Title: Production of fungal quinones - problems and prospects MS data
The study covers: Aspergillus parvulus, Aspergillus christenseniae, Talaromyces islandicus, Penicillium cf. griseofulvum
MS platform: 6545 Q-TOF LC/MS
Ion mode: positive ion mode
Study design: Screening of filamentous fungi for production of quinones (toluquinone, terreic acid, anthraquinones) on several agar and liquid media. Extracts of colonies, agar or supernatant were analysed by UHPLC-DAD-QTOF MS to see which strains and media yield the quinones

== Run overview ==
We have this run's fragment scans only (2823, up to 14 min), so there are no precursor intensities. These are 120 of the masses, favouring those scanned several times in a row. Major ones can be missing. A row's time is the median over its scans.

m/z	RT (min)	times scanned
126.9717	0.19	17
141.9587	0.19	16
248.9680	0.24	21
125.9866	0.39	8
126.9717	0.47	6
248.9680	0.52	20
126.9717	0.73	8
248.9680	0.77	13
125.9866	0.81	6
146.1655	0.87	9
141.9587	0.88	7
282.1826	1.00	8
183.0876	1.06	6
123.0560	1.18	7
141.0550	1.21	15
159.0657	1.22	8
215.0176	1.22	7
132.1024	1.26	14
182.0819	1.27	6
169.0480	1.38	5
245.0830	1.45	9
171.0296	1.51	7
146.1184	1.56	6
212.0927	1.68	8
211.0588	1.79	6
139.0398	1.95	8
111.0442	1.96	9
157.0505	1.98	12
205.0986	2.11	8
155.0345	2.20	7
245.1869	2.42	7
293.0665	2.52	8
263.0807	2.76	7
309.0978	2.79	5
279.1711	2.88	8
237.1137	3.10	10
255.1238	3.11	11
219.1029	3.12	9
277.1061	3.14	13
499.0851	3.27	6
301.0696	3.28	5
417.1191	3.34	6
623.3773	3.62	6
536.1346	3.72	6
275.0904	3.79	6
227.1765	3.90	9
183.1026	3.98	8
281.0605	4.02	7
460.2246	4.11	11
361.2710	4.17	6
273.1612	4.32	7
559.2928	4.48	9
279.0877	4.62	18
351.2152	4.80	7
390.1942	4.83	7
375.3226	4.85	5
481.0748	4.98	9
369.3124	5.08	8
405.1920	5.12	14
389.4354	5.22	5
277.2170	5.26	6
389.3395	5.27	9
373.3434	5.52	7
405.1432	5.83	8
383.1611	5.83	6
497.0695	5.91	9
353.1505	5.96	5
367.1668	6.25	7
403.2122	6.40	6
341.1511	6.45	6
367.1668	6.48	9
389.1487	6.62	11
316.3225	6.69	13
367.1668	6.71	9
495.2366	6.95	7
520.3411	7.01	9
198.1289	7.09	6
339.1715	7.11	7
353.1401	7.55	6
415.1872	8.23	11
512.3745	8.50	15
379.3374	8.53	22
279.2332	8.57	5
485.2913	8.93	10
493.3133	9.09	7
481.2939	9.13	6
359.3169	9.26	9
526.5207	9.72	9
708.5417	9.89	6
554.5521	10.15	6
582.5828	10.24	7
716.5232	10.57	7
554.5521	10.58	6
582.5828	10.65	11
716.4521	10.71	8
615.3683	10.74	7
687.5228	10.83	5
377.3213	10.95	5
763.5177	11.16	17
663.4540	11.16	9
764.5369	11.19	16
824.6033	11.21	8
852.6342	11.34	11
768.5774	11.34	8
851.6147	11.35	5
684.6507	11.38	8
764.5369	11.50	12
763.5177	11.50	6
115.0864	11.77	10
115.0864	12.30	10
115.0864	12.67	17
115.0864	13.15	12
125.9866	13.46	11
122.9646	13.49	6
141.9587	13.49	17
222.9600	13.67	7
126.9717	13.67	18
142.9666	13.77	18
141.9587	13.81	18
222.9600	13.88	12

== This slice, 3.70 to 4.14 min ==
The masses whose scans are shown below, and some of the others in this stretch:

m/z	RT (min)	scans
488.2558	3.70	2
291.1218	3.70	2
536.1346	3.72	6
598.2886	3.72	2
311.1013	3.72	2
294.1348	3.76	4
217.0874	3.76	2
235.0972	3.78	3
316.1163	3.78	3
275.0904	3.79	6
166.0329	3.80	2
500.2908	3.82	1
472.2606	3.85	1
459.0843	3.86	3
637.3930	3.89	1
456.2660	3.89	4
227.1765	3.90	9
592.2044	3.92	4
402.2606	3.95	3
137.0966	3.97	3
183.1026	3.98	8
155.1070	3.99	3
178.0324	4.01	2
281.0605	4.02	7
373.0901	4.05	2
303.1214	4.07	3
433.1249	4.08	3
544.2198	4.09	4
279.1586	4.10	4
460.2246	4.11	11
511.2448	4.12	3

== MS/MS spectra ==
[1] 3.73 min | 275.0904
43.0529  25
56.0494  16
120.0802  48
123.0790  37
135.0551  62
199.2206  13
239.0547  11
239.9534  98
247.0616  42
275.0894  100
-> Fragments with one fitting formula: 56.0494 C3H6N+, 43.0529 C3H7+. No confident formula. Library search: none.

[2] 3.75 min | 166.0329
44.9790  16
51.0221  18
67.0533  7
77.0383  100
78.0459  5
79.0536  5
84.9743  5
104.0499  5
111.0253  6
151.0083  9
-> The ion is C8H8NOS+.
Peak assignments: m/z 44.9790 CHS+; m/z 51.0221 C4H3+; m/z 67.0533 C5H7+ loss of C3HNOS; m/z 77.0383 C6H5+ loss of C2H3NOS; m/z 79.0536 C6H7+ loss of C2HNOS; m/z 84.9743 C3HOS+ loss of C5H7N; m/z 104.0499 C7H6N+ loss of CH2OS; m/z 111.0253 C6H7S+ loss of C2HNO

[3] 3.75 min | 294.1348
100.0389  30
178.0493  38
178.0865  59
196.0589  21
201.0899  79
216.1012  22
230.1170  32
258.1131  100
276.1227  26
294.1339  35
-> Ion C15H20NO5+, likely [M+H]+ of C15H19NO5; structure open.
Peak assignments: m/z 100.0389 C4H6NO2+; m/z 178.0493 C9H8NO3+; m/z 178.0865 C10H12NO2+; m/z 196.0589 C9H10NO4+ loss of C6H10O; m/z 201.0899 C13H13O2+ loss of C2H7NO3; m/z 216.1012 C13H14NO2+ loss of C2H6O3; m/z 230.1170 C14H16NO2+ loss of CH2O2 + H2O; m/z 258.1131 C15H16NO3+ loss of 2 H2O; m/z 276.1227 C15H18NO4+ loss of H2O; m/z 294.1339 C15H20NO5+ (precursor)

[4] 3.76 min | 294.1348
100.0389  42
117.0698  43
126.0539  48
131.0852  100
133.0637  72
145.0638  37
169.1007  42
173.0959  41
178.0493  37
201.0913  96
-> Ion C15H20NO5+, likely [M+H]+ of C15H19NO5; structure open.
Peak assignments: m/z 100.0389 C4H6NO2+; m/z 117.0698 C9H9+; m/z 126.0539 C6H8NO2+; m/z 131.0852 C10H11+; m/z 133.0637 C9H9O+; m/z 145.0638 C10H9O+; m/z 169.1007 C13H13+; m/z 173.0959 C12H13O+; m/z 178.0493 C9H8NO3+; m/z 201.0913 C13H13O2+ loss of C2H7NO3
Chance of each structure for C15H19NO5 [M+H]+: CC(=O)C1C2CCC([N+](=O)[O-])CC2=CC2C(=O)OC(C)C21 0.15; ethyl 2-acetyl-3-(4-methylphenyl)-4-nitrobutanoate, CCOC(=O)C(C(C)=O)C(C[N+](=O)[O-])c1ccc(C)cc1 0.03; something else 0.82

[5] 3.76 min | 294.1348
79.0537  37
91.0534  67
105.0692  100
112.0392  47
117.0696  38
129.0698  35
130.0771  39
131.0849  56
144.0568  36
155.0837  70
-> Ion formula probably C15H20NO5+.
Peak assignments: m/z 79.0537 C6H7+; m/z 91.0534 C7H7+; m/z 105.0692 C8H9+; m/z 112.0392 C5H6NO2+; m/z 117.0696 C9H9+; m/z 129.0698 C10H9+; m/z 131.0849 C10H11+; m/z 155.0837 C12H11+

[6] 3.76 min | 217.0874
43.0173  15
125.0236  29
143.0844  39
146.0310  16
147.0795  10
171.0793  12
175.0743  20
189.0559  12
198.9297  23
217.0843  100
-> The ion is C13H13O3+.
Peak assignments: m/z 43.0173 C2H3O+; m/z 125.0236 C6H5O3+ loss of C7H8; m/z 143.0844 C11H11+ loss of C2H2O3; m/z 147.0795 C10H11O+ loss of C3H2O2; m/z 171.0793 C12H11O+ loss of CH2O2; m/z 175.0743 C11H11O2+ loss of C2H2O; m/z 217.0843 C13H13O3+ (precursor)

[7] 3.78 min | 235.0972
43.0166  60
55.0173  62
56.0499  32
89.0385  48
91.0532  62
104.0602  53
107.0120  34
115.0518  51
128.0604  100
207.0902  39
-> Tentatively Goniodiol, O=C1C=CCC(C(O)C(O)c2ccccc2)O1 or a related isomer (C13H14O4, [M+H]+).
Peak assignments: m/z 43.0166 C2H3O+; m/z 55.0173 C3H3O+; m/z 89.0385 C7H5+; m/z 91.0532 C7H7+
Chance of each structure for C13H14O4 [M+H]+: Goniodiol, O=C1C=CCC(C(O)C(O)c2ccccc2)O1 0.45; something else 0.55

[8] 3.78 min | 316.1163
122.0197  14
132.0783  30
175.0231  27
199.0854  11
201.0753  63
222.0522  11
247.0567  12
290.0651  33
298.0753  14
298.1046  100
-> Appears at about the same time as scan 3, and together they fit one molecule, C15H19NO5, as [M+H]+ there and [M+Na]+ here. The ion is then C15H19NNaO5+.
Peak assignments: m/z 122.0197 C4H5NNaO2+; m/z 132.0783 C7H11NNa+; m/z 201.0753 C9H13O5+; m/z 247.0567 C11H12NaO5+ loss of C4H7N; m/z 298.1046 C15H17NNaO4+ loss of H2O

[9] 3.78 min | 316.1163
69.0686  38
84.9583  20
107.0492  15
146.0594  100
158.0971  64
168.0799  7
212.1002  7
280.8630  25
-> Elutes with scan 3, and the two masses fit one molecule, C15H19NO5, as [M+H]+ there and [M+Na]+ here. So this ion is probably C15H19NNaO5+.
Peak assignments: m/z 69.0686 C5H9+; m/z 107.0492 C7H7O+; m/z 146.0594 C9H8NO+; m/z 158.0971 C11H12N+; m/z 168.0799 C12H10N+

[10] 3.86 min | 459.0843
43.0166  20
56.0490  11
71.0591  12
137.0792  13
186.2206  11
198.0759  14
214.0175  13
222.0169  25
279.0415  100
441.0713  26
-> Mass differences fit H2O to 441.0713. Fragments with one fitting formula: 71.0591 C3H7N2+, 56.0490 C3H6N+, 43.0166 C2H3O+. Tentative formulas, best first: C15H20N2NaO13+ 0.37; C22H16N2NaO8+ 0.16. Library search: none.

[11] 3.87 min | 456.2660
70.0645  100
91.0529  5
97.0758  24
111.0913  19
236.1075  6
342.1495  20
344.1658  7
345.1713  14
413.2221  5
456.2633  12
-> Fragments with one fitting formula: 111.0913 C6H11N2+, 97.0758 C5H9N2+, 70.0645 C4H8N+. Tentative formulas, best first: C29H34N3O2+ 0.30. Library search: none.

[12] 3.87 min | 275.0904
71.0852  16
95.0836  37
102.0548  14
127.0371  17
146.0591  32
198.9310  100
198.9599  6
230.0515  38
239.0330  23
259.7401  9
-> Fragments with one fitting formula: 102.0548 C4H8NO2+, 71.0852 C5H11+. No confident formula. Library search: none.

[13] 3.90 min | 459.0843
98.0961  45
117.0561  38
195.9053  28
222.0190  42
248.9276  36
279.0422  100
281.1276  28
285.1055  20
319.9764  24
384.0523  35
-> Fragments with one fitting formula: 98.0961 C6H12N+. No confident formula. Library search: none.

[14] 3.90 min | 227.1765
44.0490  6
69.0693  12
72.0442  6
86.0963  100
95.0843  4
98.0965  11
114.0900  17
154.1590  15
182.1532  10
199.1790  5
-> The ion is C12H23N2O2+.
Peak assignments: m/z 44.0490 C2H6N+; m/z 69.0693 C5H9+; m/z 72.0442 C3H6NO+; m/z 86.0963 C5H12N+; m/z 95.0843 C7H11+; m/z 98.0965 C6H12N+; m/z 114.0900 C6H12NO+; m/z 154.1590 C10H20N+ loss of C2H3NO2; m/z 182.1532 C11H20NO+ loss of CH3NO; m/z 199.1790 C11H23N2O+ loss of CO

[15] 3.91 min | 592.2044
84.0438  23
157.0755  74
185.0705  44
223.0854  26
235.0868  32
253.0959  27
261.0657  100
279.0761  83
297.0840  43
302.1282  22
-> No confident formula. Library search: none.

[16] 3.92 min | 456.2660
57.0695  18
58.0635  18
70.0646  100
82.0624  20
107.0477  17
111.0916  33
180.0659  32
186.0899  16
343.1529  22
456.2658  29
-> Fragments with one fitting formula: 111.0916 C6H11N2+, 70.0646 C4H8N+, 58.0635 C3H8N+, 57.0695 C4H9+. No confident formula. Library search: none.

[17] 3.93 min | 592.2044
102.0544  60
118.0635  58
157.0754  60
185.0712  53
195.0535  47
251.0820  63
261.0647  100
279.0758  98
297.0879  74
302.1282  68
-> Fragments with one fitting formula: 102.0544 C4H8NO2+. No confident formula. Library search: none.

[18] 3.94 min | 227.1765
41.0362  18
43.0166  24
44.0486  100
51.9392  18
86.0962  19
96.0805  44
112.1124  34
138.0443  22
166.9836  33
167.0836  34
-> Ion formula probably C12H23N2O2+. Likely class: Carboxylic acids and derivatives.
Peak assignments: m/z 43.0166 C2H3O+; m/z 44.0486 C2H6N+; m/z 86.0962 C5H12N+; m/z 96.0805 C6H10N+; m/z 112.1124 C7H14N+

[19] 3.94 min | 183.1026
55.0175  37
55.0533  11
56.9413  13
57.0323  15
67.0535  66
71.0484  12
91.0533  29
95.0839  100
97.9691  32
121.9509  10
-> Ion C10H15O3+, likely [M+H]+ of C10H14O3; structure open.
Peak assignments: m/z 55.0175 C3H3O+; m/z 55.0533 C4H7+; m/z 57.0323 C3H5O+; m/z 67.0535 C5H7+; m/z 71.0484 C4H7O+; m/z 91.0533 C7H7+ loss of C3H8O3; m/z 95.0839 C7H11+ loss of C3H4O3

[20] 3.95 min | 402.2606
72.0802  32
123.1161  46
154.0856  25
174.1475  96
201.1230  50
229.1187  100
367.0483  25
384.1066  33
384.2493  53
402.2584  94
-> Ion C19H36N3O6+, likely [M+H]+ of C19H35N3O6; structure open. Likely class: Polypeptides. This scan alone may not settle the call.
Peak assignments: m/z 72.0802 C4H10N+; m/z 123.1161 C9H15+; m/z 154.0856 C8H12NO2+; m/z 174.1475 C9H20NO2+; m/z 201.1230 C9H17N2O3+; m/z 229.1187 C10H17N2O4+; m/z 384.2493 C19H34N3O5+ loss of H2O; m/z 402.2584 C19H36N3O6+ (precursor)

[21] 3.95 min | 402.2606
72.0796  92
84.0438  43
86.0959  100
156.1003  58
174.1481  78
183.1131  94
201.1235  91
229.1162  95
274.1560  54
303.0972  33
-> Ion C19H36N3O6+, likely [M+H]+ of C19H35N3O6; structure open. This scan alone may not settle the call.
Peak assignments: m/z 72.0796 C4H10N+; m/z 84.0438 C4H6NO+; m/z 86.0959 C5H12N+; m/z 156.1003 C8H14NO2+; m/z 174.1481 C9H20NO2+; m/z 183.1131 C9H15N2O2+; m/z 201.1235 C9H17N2O3+; m/z 229.1162 C10H17N2O4+

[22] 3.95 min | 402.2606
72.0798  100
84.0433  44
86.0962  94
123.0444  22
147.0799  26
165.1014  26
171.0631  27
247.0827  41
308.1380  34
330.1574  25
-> Ion C19H36N3O6+, likely [M+H]+ of C19H35N3O6; structure open. This scan alone may not settle the call.
Peak assignments: m/z 72.0798 C4H10N+; m/z 84.0433 C4H6NO+; m/z 86.0962 C5H12N+; m/z 123.0444 C7H7O2+; m/z 147.0799 C10H11O+; m/z 165.1014 C9H13N2O+

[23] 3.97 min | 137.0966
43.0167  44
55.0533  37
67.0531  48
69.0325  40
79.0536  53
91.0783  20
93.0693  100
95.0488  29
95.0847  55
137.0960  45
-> The ion is C9H13O+.
Peak assignments: m/z 43.0167 C2H3O+ loss of C7H10; m/z 55.0533 C4H7+ loss of C5H6O; m/z 67.0531 C5H7+ loss of C4H6O; m/z 69.0325 C4H5O+ loss of C5H8; m/z 79.0536 C6H7+ loss of C3H6O; m/z 93.0693 C7H9+ loss of C2H4O; m/z 95.0488 C6H7O+ loss of C3H6; m/z 95.0847 C7H11+ loss of C2H2O; m/z 137.0960 C9H13O+ (precursor)

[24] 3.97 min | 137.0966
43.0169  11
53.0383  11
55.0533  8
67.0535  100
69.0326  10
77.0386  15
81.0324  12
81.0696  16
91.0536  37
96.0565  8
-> Ion C9H13O+, likely [M+H]+ of C9H12O; structure open.
Peak assignments: m/z 43.0169 C2H3O+ loss of C7H10; m/z 53.0383 C4H5+ loss of C5H8O; m/z 55.0533 C4H7+ loss of C5H6O; m/z 67.0535 C5H7+ loss of C4H6O; m/z 69.0326 C4H5O+ loss of C5H8; m/z 77.0386 C6H5+ loss of C3H8O; m/z 81.0324 C5H5O+ loss of C4H8; m/z 81.0696 C6H9+ loss of C3H4O; m/z 91.0536 C7H7+ loss of C2H6O
Chance of each structure for C9H12O [M+H]+: 2-but-3-enylcyclopent-2-en-1-one, C=CCCC1=CCCC1=O 0.14; 1-prop-2-enylbicyclo[3.1.0]hexan-2-one, C=CCC12CC1CCC2=O 0.07; C=CCCC=CC=CC=O (in silico) 0.07; 5-methyl-5-prop-2-enylcyclopent-2-en-1-one, C=CCC1(C)CC=CC1=O 0.05; 3-but-3-enylcyclopent-2-en-1-one, C=CCCC1=CC(=O)CC1 0.04; something else 0.63

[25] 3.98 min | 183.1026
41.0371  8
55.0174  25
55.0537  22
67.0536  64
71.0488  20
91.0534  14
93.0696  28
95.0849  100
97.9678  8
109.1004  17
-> Ion C10H15O3+, likely [M+H]+ of C10H14O3; structure open.
Peak assignments: m/z 41.0371 C3H5+; m/z 55.0174 C3H3O+; m/z 55.0537 C4H7+; m/z 67.0536 C5H7+; m/z 71.0488 C4H7O+; m/z 91.0534 C7H7+ loss of C3H8O3; m/z 93.0696 C7H9+ loss of C3H6O3; m/z 95.0849 C7H11+ loss of C3H4O3; m/z 109.1004 C8H13+ loss of C2H2O3

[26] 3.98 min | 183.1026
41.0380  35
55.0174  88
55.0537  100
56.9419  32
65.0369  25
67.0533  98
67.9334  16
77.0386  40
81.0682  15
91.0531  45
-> Ion C10H15O3+, likely [M+H]+ of C10H14O3; structure open.
Peak assignments: m/z 41.0380 C3H5+; m/z 55.0174 C3H3O+; m/z 55.0537 C4H7+; m/z 65.0369 C5H5+; m/z 67.0533 C5H7+; m/z 77.0386 C6H5+; m/z 81.0682 C6H9+; m/z 91.0531 C7H7+ loss of C3H8O3

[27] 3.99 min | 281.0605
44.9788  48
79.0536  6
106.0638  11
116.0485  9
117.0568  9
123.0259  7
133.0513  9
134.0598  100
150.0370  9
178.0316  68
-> Ion C12H13N2O4S+, likely [M+H]+ of C12H12N2O4S; structure open.
Peak assignments: m/z 44.9788 CHS+; m/z 79.0536 C6H7+; m/z 106.0638 C7H8N+; m/z 116.0485 C8H6N+; m/z 123.0259 C7H7S+; m/z 134.0598 C8H8NO+; m/z 150.0370 C8H8NS+; m/z 178.0316 C9H8NOS+

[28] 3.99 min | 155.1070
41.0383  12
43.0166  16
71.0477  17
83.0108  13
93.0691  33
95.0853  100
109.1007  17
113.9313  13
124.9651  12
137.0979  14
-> The ion is C9H15O2+.
Peak assignments: m/z 41.0383 C3H5+; m/z 43.0166 C2H3O+; m/z 71.0477 C4H7O+ loss of C5H8O; m/z 93.0691 C7H9+ loss of C2H6O2; m/z 95.0853 C7H11+ loss of C2H4O2; m/z 109.1007 C8H13+ loss of CH2O2

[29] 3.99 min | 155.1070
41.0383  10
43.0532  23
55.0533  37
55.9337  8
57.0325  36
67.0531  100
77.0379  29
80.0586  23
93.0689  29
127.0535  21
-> Ion C9H15O2+, likely [M+H]+ of C9H14O2; structure open.
Peak assignments: m/z 41.0383 C3H5+; m/z 43.0532 C3H7+; m/z 55.0533 C4H7+; m/z 57.0325 C3H5O+ loss of C6H10O; m/z 67.0531 C5H7+ loss of C4H8O2; m/z 77.0379 C6H5+; m/z 93.0689 C7H9+ loss of C2H6O2

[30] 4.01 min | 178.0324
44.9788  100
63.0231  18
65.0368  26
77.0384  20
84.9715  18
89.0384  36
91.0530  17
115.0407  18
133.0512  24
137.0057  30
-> Ion formula probably C9H8NOS+.
Peak assignments: m/z 44.9788 CHS+; m/z 63.0231 C5H3+; m/z 65.0368 C5H5+; m/z 77.0384 C6H5+; m/z 89.0384 C7H5+ loss of C2H3NOS; m/z 91.0530 C7H7+ loss of C2HNOS; m/z 137.0057 C7H5OS+ loss of C2H3N

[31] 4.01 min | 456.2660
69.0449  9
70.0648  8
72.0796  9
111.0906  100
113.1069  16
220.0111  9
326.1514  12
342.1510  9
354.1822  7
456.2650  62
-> Fragments with one fitting formula: 113.1069 C6H13N2+, 72.0796 C4H10N+, 70.0648 C4H8N+, 69.0449 C3H5N2+. Tentative formulas, best first: C21H38N5O4S+ 0.15. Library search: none.

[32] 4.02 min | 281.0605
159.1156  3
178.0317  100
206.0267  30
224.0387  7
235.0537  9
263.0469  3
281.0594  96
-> Ion C12H13N2O4S+, likely [M+H]+ of C12H12N2O4S; structure open.
Peak assignments: m/z 178.0317 C9H8NOS+; m/z 206.0267 C10H8NO2S+ loss of C2H5NO2; m/z 224.0387 C10H10NO3S+ loss of C2H3NO; m/z 235.0537 C11H11N2O2S+ loss of CH2O2; m/z 281.0594 C12H13N2O4S+ (precursor)
Chance of each structure for C12H12N2O4S [M+H]+: O=C(O)CNC(=O)C1CSC(c2ccccc2O)=N1 (in silico) 0.15; something else 0.85

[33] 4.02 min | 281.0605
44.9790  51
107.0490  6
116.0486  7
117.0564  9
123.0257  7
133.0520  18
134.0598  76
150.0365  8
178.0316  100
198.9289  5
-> Ion C12H13N2O4S+, likely [M+H]+ of C12H12N2O4S; structure open.
Peak assignments: m/z 44.9790 CHS+; m/z 107.0490 C7H7O+; m/z 116.0486 C8H6N+; m/z 123.0257 C7H7S+; m/z 134.0598 C8H8NO+; m/z 150.0365 C8H8NS+; m/z 178.0316 C9H8NOS+

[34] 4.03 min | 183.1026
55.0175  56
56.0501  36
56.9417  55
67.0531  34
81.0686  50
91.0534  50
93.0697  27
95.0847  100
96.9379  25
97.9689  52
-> Ion C10H15O3+, likely [M+H]+ of C10H14O3; structure open.
Peak assignments: m/z 55.0175 C3H3O+; m/z 67.0531 C5H7+; m/z 81.0686 C6H9+; m/z 91.0534 C7H7+ loss of C3H8O3; m/z 93.0697 C7H9+ loss of C3H6O3; m/z 95.0847 C7H11+ loss of C3H4O3

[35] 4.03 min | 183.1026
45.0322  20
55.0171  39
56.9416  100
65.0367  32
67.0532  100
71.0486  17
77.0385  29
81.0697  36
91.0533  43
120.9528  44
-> Ion C10H15O3+, likely [M+H]+ of C10H14O3; structure open.
Peak assignments: m/z 45.0322 C2H5O+; m/z 55.0171 C3H3O+; m/z 67.0532 C5H7+; m/z 71.0486 C4H7O+; m/z 77.0385 C6H5+; m/z 81.0697 C6H9+; m/z 91.0533 C7H7+ loss of C3H8O3

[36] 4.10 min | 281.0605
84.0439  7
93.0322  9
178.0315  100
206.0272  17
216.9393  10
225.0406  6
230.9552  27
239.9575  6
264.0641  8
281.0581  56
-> Ion C12H13N2O4S+, likely [M+H]+ of C12H12N2O4S; structure open. This scan alone may not settle the call.
Peak assignments: m/z 84.0439 C4H6NO+; m/z 93.0322 C6H5O+; m/z 178.0315 C9H8NOS+; m/z 206.0272 C10H8NO2S+ loss of C2H5NO2; m/z 281.0581 C12H13N2O4S+ (precursor)

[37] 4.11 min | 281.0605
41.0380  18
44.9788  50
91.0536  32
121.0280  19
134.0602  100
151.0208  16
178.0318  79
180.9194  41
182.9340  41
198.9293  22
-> Ion C12H13N2O4S+, likely [M+H]+ of C12H12N2O4S; structure open.
Peak assignments: m/z 41.0380 C3H5+; m/z 44.9788 CHS+; m/z 91.0536 C7H7+; m/z 121.0280 C7H5O2+; m/z 134.0602 C8H8NO+; m/z 151.0208 C8H7OS+; m/z 178.0318 C9H8NOS+

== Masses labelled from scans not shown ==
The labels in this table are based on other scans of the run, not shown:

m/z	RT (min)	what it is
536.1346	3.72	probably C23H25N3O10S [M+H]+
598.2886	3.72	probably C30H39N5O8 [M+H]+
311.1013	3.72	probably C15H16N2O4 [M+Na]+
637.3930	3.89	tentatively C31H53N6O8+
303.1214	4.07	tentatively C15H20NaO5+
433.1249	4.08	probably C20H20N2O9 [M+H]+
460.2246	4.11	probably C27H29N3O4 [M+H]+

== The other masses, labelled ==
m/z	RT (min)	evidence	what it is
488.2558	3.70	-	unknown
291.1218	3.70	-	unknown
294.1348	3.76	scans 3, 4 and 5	probably C15H19NO5 [M+H]+
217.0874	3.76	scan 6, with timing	probably [M+H-H2O]+ of the molecule that gives 235.0972 (tentatively Goniodiol or an isomer)
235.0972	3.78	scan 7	tentatively Goniodiol or an isomer, C13H14O4 [M+H]+
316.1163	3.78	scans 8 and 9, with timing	probably [M+Na]+ of the molecule that gives 294.1348 (C15H19NO5)
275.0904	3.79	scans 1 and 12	unknown
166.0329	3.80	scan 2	C8H8NOS+
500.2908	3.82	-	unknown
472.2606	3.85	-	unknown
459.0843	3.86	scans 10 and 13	unknown
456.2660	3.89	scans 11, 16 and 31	unknown
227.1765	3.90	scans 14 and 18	C12H23N2O2+
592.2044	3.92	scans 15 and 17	unknown
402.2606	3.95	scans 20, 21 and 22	probably C19H35N3O6 [M+H]+
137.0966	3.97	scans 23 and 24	probably C9H12O [M+H]+
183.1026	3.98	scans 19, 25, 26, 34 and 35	probably C10H14O3 [M+H]+
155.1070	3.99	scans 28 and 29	probably C9H14O2 [M+H]+
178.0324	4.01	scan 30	tentatively C9H8NOS+
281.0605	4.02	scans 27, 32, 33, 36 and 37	probably C12H12N2O4S [M+H]+
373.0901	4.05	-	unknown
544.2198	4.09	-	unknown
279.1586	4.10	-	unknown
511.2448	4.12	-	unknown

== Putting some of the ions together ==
- At 3.76 min, 2 masses probably come from one molecule, C15H19NO5: 294.1348 [M+H]+ and 316.1163 [M+Na]+.
- At 3.78 min, 2 masses probably come from one molecule, tentatively Goniodiol or an isomer (C13H14O4): 235.0972 [M+H]+ and 217.0874 [M+H-H2O]+.